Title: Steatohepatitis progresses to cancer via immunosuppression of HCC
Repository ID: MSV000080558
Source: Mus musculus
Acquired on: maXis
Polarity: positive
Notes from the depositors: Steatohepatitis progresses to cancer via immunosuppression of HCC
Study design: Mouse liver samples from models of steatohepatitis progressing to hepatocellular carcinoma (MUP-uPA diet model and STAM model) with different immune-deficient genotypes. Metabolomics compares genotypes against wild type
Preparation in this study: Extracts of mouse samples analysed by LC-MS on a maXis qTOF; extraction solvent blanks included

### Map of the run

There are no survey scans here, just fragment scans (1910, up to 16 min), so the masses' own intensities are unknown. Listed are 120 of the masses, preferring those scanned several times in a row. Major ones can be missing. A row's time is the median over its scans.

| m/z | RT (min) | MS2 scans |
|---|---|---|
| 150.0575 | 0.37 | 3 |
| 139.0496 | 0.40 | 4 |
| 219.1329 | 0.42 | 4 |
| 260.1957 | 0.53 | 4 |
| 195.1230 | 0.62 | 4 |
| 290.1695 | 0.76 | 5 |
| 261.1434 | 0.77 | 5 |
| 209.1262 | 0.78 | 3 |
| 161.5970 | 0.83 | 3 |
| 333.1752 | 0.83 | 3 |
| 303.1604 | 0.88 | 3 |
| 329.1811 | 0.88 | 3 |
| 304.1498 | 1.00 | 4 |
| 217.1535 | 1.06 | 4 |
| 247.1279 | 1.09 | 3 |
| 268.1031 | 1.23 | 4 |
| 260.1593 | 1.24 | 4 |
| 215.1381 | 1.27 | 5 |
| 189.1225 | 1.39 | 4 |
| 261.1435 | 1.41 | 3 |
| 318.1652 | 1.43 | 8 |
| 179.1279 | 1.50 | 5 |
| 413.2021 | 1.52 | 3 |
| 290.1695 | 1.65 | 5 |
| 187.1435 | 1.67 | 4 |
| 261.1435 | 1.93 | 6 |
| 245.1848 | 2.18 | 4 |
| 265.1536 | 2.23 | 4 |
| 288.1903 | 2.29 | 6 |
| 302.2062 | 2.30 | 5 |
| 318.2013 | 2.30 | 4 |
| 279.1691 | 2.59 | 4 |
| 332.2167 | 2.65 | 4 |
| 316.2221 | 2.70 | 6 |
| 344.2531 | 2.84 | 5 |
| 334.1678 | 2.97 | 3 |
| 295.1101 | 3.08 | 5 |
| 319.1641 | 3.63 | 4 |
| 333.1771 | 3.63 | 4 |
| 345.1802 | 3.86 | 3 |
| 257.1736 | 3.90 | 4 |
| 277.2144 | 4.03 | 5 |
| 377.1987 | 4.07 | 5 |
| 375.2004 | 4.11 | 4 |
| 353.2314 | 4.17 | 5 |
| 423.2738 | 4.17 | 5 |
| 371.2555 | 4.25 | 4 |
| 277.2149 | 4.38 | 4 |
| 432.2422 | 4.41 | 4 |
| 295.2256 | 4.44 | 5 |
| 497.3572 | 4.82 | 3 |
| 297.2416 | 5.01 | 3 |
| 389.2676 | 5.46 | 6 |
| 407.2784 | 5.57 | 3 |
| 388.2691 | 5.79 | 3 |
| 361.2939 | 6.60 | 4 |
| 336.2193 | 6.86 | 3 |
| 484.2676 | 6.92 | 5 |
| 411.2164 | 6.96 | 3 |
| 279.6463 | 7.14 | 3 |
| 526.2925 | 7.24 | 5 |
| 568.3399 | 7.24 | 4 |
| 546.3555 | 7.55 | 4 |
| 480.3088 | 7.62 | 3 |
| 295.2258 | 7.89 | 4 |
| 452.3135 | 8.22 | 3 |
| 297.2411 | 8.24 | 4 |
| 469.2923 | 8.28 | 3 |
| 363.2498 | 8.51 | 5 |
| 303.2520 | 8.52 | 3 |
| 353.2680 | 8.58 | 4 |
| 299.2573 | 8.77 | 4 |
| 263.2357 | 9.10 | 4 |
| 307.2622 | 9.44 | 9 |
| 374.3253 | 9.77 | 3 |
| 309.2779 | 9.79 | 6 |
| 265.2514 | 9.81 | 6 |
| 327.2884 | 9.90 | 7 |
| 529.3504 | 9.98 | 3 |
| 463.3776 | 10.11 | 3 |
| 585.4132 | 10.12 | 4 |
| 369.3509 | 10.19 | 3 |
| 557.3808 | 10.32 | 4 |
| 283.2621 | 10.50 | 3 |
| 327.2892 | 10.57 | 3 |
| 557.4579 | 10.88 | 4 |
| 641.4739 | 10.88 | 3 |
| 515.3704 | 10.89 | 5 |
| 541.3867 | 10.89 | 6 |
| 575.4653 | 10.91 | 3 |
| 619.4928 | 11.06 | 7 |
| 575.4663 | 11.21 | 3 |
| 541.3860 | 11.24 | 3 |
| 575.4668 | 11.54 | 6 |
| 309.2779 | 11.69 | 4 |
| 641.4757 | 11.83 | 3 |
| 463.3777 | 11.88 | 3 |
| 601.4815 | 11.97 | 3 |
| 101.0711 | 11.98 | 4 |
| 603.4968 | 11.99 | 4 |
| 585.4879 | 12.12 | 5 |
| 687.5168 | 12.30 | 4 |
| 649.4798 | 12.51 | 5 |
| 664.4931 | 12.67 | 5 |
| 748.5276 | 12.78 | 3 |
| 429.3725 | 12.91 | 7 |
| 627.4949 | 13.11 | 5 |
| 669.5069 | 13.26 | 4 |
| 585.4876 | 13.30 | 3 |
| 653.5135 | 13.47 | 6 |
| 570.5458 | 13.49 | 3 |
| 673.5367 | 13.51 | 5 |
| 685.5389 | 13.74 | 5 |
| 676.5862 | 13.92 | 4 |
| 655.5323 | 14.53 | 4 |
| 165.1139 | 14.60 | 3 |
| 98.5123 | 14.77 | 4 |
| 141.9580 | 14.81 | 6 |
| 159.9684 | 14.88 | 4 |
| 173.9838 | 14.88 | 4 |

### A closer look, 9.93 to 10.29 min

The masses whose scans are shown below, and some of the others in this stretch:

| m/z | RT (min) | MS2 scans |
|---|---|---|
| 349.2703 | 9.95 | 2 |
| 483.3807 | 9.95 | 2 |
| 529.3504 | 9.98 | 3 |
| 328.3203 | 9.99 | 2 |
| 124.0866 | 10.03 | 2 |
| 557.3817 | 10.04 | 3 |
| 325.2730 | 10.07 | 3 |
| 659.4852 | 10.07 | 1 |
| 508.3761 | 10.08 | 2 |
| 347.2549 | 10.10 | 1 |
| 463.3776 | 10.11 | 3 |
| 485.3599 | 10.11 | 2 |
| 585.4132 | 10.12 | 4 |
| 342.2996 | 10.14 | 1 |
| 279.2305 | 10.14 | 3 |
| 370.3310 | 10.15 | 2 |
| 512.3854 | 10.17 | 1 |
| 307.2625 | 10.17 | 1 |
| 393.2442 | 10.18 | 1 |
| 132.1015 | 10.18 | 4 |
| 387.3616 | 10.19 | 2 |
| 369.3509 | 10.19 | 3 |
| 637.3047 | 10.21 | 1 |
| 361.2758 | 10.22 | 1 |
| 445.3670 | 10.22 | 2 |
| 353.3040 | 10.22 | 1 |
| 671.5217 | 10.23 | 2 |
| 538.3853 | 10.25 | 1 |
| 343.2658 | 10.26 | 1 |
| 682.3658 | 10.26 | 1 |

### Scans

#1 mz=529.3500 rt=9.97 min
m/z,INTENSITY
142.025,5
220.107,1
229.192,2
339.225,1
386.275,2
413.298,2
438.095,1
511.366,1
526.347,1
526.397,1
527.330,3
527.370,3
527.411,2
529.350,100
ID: Ion formula probably C30H50NaO6+. A better scan would help confirm this.

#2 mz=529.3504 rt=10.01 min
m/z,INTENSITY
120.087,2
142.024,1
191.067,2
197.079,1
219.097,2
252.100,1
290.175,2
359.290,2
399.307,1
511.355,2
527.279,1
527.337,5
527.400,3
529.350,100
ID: Ion formula probably C30H50NaO6+. A better scan would help confirm this.

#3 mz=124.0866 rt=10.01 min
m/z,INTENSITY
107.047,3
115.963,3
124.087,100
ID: Ion formula C6H10N3+; adduct and structure open. A better scan would help confirm this.

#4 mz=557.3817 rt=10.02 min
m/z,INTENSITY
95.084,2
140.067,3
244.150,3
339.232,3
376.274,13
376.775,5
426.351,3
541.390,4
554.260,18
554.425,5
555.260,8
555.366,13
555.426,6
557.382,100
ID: Ion formula probably C32H54NaO6+. A better scan would help confirm this.

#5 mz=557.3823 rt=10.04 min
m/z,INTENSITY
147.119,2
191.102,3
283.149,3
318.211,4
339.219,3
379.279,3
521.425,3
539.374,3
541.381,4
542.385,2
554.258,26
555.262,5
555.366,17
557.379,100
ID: Ion formula probably C32H54NaO6+. A better scan would help confirm this.

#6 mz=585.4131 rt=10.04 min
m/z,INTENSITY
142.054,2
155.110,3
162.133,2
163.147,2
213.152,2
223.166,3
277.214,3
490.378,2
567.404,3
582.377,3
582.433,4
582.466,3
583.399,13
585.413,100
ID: Ion formula probably C34H58NaO6+. This ion alone may not settle the call.

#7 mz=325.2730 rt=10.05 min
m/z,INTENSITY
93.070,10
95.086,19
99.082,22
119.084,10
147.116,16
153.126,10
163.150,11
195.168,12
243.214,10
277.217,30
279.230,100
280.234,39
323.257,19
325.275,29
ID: Ion formula probably C20H37O3+.
Annotated peaks:
325.275 precursor
279.230 C18H31O2+ loss of C2H6O
277.217 C18H29O2+
153.126 C10H17O+
147.116 C11H15+
95.086 C7H11+
93.070 C7H9+

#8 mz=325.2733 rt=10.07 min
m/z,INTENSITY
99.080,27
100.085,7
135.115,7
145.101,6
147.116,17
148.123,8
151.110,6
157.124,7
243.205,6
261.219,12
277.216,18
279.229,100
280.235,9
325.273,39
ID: Tentatively the lipid FA 18:2;O ethyl ester (C20H36O3, [M+H]+).
Annotated peaks:
325.273 precursor
279.229 C18H31O2+ loss of C2H6O
277.216 C18H29O2+
261.219 C18H29O+
147.116 C11H15+
145.101 C11H13+
135.115 C10H15+
99.080 C6H11O+

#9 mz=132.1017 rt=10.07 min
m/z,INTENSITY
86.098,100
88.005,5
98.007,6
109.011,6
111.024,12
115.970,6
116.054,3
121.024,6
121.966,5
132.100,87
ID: Ion formula C6H14NO2+; adduct and structure open. A better scan would help confirm this.

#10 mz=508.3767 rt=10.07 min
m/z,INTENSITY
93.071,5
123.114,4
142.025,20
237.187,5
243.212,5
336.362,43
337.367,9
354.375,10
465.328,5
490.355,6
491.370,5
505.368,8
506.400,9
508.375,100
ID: Likely the lipid LPE O-21:1 (C26H54NO6P, [M+H]+). A better scan would help confirm this.
Annotated peaks:
508.375 precursor
336.362 C23H46N+
243.212 C18H27+
142.025 C2H9NO4P+

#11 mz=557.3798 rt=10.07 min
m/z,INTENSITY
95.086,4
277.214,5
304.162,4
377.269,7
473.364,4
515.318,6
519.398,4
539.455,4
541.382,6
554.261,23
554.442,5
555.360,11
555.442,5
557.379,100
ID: Ion formula probably C32H54NaO6+. A better scan would help confirm this.

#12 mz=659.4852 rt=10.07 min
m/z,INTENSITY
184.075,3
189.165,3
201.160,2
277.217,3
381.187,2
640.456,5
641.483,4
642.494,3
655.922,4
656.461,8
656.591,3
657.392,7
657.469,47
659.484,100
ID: Ion formula probably C40H67O7+.

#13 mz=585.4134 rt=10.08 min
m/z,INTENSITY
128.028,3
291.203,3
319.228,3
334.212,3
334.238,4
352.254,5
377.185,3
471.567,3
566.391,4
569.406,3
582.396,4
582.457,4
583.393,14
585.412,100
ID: Ion formula probably C34H58NaO6+. This ion alone may not settle the call.

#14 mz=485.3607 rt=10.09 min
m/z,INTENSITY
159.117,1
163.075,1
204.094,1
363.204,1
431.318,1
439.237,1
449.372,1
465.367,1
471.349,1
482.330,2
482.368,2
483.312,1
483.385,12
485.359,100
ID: Ion formula probably C29H50NaO4+. This ion alone may not settle the call.

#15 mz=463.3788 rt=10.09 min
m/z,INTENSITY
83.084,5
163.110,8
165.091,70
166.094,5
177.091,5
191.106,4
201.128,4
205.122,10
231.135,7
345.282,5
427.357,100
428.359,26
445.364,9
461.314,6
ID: Tentatively Cc1c(C)c2c(c(C)c1O)CCC(C)(CCCC(C)CCCC(C)(O)CCCC(C)(C)O)O2 or a related isomer (C29H50O4, [M+H]+). Class: Prenol lipids.
Annotated peaks:
445.364 C29H49O3+ loss of H2O
427.357 C29H47O2+ loss of 2 H2O
205.122 C13H17O2+
201.128 C14H17O+
191.106 C12H15O2+
177.091 C11H13O2+
165.091 C10H13O2+
83.084 C6H11+
Structure candidates for C29H50O4 [M+H]+, most likely first:
0.37 Cc1c(C)c2c(c(C)c1O)CCC(C)(CCCC(C)CCCC(C)(O)CCCC(C)(C)O)O2
0.10 CC1=C(C)C(=O)C(CCC(C)(O)CCCC(C)CCCC(C)CCCC(C)(C)O)=C(C)C1=O
0.09 Cc1c(C)c2c(c(C)c1O)CCC(C)(CCCC(C)CC(O)CC(C)CCCC(C)(C)O)O2
0.04 Cc1c(C)c2c(c(C)c1O)CC(O)C(C)(CCCC(C)CCCC(C)CCCC(C)CO)O2 (in silico)
0.40 none of these

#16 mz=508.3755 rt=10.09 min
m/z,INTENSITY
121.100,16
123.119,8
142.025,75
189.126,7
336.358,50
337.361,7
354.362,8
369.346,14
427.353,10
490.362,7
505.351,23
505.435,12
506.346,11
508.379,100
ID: Ion formula probably C26H55NO6P+.

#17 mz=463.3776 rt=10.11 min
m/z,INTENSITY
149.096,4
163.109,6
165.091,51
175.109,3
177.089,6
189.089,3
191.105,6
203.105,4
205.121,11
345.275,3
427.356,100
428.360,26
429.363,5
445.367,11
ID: Ion formula C29H51O4+; adduct and structure open. Class: Prenol lipids.
Annotated peaks:
445.367 C29H49O3+ loss of H2O
427.356 C29H47O2+ loss of 2 H2O
205.121 C13H17O2+
203.105 C13H15O2+
191.105 C12H15O2+
177.089 C11H13O2+
165.091 C10H13O2+
149.096 C10H13O+

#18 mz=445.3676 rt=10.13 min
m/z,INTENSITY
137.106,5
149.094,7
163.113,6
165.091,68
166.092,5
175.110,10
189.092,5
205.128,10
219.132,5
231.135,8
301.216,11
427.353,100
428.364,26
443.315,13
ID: Ion formula probably C29H49O3+.
Annotated peaks:
428.364 C29H48O2+•
427.353 C29H47O2+ loss of H2O
301.216 C20H29O2+
175.110 C12H15O+
165.091 C10H13O2+
149.094 C10H13O+

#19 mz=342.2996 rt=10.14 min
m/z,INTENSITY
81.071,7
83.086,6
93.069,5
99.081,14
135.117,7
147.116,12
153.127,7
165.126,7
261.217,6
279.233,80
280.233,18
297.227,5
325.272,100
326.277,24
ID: Elutes with scan 8, and together they fit one molecule, C20H36O3, as [M+H]+ there and [M+NH4]+ here. Tentatively the lipid FA 18:2;O ethyl ester (C20H36O3, [M+NH4]+).
Annotated peaks:
325.272 C20H37O3+ loss of NH3
279.233 C18H31O2+
165.126 C11H17O+
153.127 C10H17O+
147.116 C11H15+
135.117 C10H15+
99.081 C6H11O+
93.069 C7H9+
83.086 C6H11+
81.071 C6H9+

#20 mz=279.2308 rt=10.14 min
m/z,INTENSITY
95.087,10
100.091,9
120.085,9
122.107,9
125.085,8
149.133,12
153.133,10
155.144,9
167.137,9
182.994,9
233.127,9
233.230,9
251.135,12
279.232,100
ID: Ion formula probably C18H31O2+.

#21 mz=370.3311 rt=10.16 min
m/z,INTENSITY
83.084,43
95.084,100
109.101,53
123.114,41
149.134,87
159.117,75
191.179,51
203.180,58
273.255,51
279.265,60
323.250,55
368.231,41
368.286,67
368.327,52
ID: Ion formula probably C22H44NO3+.

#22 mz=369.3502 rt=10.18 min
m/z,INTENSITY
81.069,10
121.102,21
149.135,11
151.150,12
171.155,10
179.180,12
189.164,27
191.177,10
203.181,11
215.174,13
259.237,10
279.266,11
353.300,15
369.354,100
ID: Ion formula C27H45+; adduct and structure open.

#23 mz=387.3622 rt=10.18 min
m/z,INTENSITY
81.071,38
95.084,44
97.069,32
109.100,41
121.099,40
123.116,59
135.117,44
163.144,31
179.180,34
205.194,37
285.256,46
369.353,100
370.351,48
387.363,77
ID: Ion formula probably C27H47O+. Much of the strong signal is not assigned to this ion.

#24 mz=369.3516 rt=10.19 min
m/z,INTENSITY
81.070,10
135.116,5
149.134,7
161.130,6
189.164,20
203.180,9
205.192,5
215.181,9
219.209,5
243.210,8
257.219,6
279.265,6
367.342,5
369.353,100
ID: Ion formula probably C27H45+.

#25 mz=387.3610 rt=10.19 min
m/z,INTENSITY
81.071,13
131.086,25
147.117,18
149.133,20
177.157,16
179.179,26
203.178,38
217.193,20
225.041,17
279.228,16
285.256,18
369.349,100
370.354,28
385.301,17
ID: Ion formula C27H47O+; adduct and structure open. Class: Steroids and steroid derivatives.
Annotated peaks:
369.349 C27H45+ loss of H2O
285.256 C21H33+
217.193 C16H25+
203.178 C15H23+
179.179 C13H23+
149.133 C11H17+
147.117 C11H15+
131.086 C10H11+
Structure candidates for C27H46O [M+H]+, most likely first:
0.10 5alpha-cholest-7-en-3beta-ol, CC(C)CCCC(C)C1CCC2C3=CCC4CC(O)CCC4(C)C3CCC21C
0.10 5alpha-cholest-24-en-3beta-ol, CC(C)=CCCC(C)C1CCC2C3CCC4CC(O)CCC4(C)C3CCC12C
0.08 CC(C)CCCC(C)C1C(O)CC2C3CC=C4CCCCC4(C)C3CCC21C
0.08 C=C(C)CCCC(C)C1CCC2C3CCC4CC(O)CCC4(C)C3CCC12C
0.07 C=C(C)CCCC(C)C1CC(O)C2C3CCC4CCCCC4(C)C3CCC12C
0.57 none of these

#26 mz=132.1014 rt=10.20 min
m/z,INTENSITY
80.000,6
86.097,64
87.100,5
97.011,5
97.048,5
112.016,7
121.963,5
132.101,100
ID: Tentatively Leucine, CC(C)CC(N)C(=O)O or a related isomer (C6H13NO2, [M+H]+). A better scan would help confirm this.
Annotated peaks:
132.101 precursor
86.097 C5H12N+ loss of CH2O2

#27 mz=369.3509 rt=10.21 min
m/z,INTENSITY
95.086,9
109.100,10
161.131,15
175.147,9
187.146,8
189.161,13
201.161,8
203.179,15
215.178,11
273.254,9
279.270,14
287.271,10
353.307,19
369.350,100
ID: Ion formula probably C27H45+.

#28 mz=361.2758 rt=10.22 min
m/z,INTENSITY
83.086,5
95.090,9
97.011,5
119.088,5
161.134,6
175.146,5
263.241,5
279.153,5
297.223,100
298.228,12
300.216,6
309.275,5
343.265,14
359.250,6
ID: Ranked ion formulas (unconfirmed): C20H41O3S+ 0.58. The first would be C20H40O3S as [M+H]+. If C20H41O3S+: fragment formulas: 343.265 C20H39O2S+, 297.223 C18H33OS+, 119.088 C6H15S+, 97.011 C5H5S+, 83.086 C6H11+. Precursor loses H2O to 343.265.

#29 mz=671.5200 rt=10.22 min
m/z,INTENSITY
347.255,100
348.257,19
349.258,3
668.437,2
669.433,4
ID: Ion formula probably C40H72NaO6+. Class: Prenol lipids.

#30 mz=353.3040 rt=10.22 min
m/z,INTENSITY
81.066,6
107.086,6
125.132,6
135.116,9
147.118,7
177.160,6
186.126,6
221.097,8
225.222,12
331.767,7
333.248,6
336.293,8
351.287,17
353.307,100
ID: Ion formula probably C22H41O3+.

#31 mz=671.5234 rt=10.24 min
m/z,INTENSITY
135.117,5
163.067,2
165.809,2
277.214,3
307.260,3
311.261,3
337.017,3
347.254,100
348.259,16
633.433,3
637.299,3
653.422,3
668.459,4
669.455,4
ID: Ion formula probably C40H72NaO6+. A better scan would help confirm this.
Annotated peaks:
347.254 C20H36NaO3+
135.117 C10H15+

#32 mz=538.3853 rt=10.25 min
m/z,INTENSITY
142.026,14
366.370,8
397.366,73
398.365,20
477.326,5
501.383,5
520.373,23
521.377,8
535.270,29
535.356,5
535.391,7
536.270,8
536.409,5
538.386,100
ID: LPE 22:0, C27H56NO7P, [M+H]+; lysophosphatidylethanolamine by its class-specific fragments.
Annotated peaks:
538.386 precursor
520.373 C27H55NO6P+ loss of H2O
397.366 C25H49O3+
366.370 C24H48NO+
142.026 C2H9NO4P+

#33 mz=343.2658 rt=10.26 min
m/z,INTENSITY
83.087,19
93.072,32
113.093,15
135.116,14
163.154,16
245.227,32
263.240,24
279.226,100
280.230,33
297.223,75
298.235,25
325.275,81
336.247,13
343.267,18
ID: Precursor loses C2H6O to 297.223. Low-mass fragments fit 163.154 C6H19N4O+, 135.116 C10H15+.

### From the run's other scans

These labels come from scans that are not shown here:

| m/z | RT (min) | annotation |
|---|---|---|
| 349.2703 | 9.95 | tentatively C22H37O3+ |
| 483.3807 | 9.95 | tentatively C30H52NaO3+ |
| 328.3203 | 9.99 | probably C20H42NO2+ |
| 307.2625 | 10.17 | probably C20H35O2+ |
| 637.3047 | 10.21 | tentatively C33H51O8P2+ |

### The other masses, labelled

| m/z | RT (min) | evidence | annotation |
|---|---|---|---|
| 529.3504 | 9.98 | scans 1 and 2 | tentatively C30H50NaO6+ |
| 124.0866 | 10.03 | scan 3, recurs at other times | probably C6H10N3+ (perhaps background, or a peak's tail) |
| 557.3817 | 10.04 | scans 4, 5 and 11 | tentatively C32H54NaO6+ |
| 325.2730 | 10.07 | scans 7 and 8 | tentatively FA 18:2;O ethyl ester, C20H36O3 [M+H]+ |
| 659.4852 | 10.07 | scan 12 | tentatively C40H67O7+ |
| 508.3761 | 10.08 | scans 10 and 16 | likely LPE O-21:1, C26H54NO6P [M+H]+ |
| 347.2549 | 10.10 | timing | probably [M+Na]+ of the molecule that gives 325.2730 (tentatively FA 18:2;O ethyl ester) |
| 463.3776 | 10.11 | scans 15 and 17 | tentatively Cc1c(C)c2c(c(C)c1O)CCC(C)(CCCC(C)CCCC(C)(O)CCCC(C)(C)O)O2 or an isomer, C29H50O4 [M+H]+ |
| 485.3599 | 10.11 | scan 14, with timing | probably [M+Na]+ of the molecule that gives 463.3776 (C29H50O4) |
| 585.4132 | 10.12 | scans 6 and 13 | tentatively C34H58NaO6+ |
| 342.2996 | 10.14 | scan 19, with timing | probably [M+NH4]+ of the molecule that gives 325.2730 (tentatively FA 18:2;O ethyl ester) |
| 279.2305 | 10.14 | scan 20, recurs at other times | tentatively C18H31O2+ (perhaps background, or a peak's tail) |
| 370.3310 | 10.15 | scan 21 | tentatively C22H44NO3+ |
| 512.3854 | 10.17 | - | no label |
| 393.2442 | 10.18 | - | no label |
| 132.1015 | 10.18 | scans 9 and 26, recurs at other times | tentatively Leucine or an isomer, C6H13NO2 [M+H]+ (perhaps background, or a peak's tail) |
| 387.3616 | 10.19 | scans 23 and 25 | tentatively C27H47O+ (the spectrum may be mixed) |
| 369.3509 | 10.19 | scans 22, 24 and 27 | probably C27H45+ |
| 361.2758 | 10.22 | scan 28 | no label |
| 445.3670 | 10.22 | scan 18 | tentatively C29H49O3+ |
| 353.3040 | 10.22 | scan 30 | tentatively C22H41O3+ |
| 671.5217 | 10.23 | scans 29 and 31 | tentatively C40H72NaO6+ |
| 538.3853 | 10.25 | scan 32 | LPE 22:0, C27H56NO7P [M+H]+ |
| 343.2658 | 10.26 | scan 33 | no label |
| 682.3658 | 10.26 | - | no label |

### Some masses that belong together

- At 10.07 min, 3 masses probably come from one molecule, tentatively FA 18:2;O ethyl ester (C20H36O3): 325.2730 [M+H]+, 347.2549 [M+Na]+ and 342.2996 [M+NH4]+.
- At 10.11 min, 2 masses probably come from one molecule, tentatively Cc1c(C)c2c(c(C)c1O)CCC(C)(CCCC(C)CCCC(C)(O)CCCC(C)(C)O)O2 or an isomer (C29H50O4): 463.3776 [M+H]+ and 485.3599 [M+Na]+.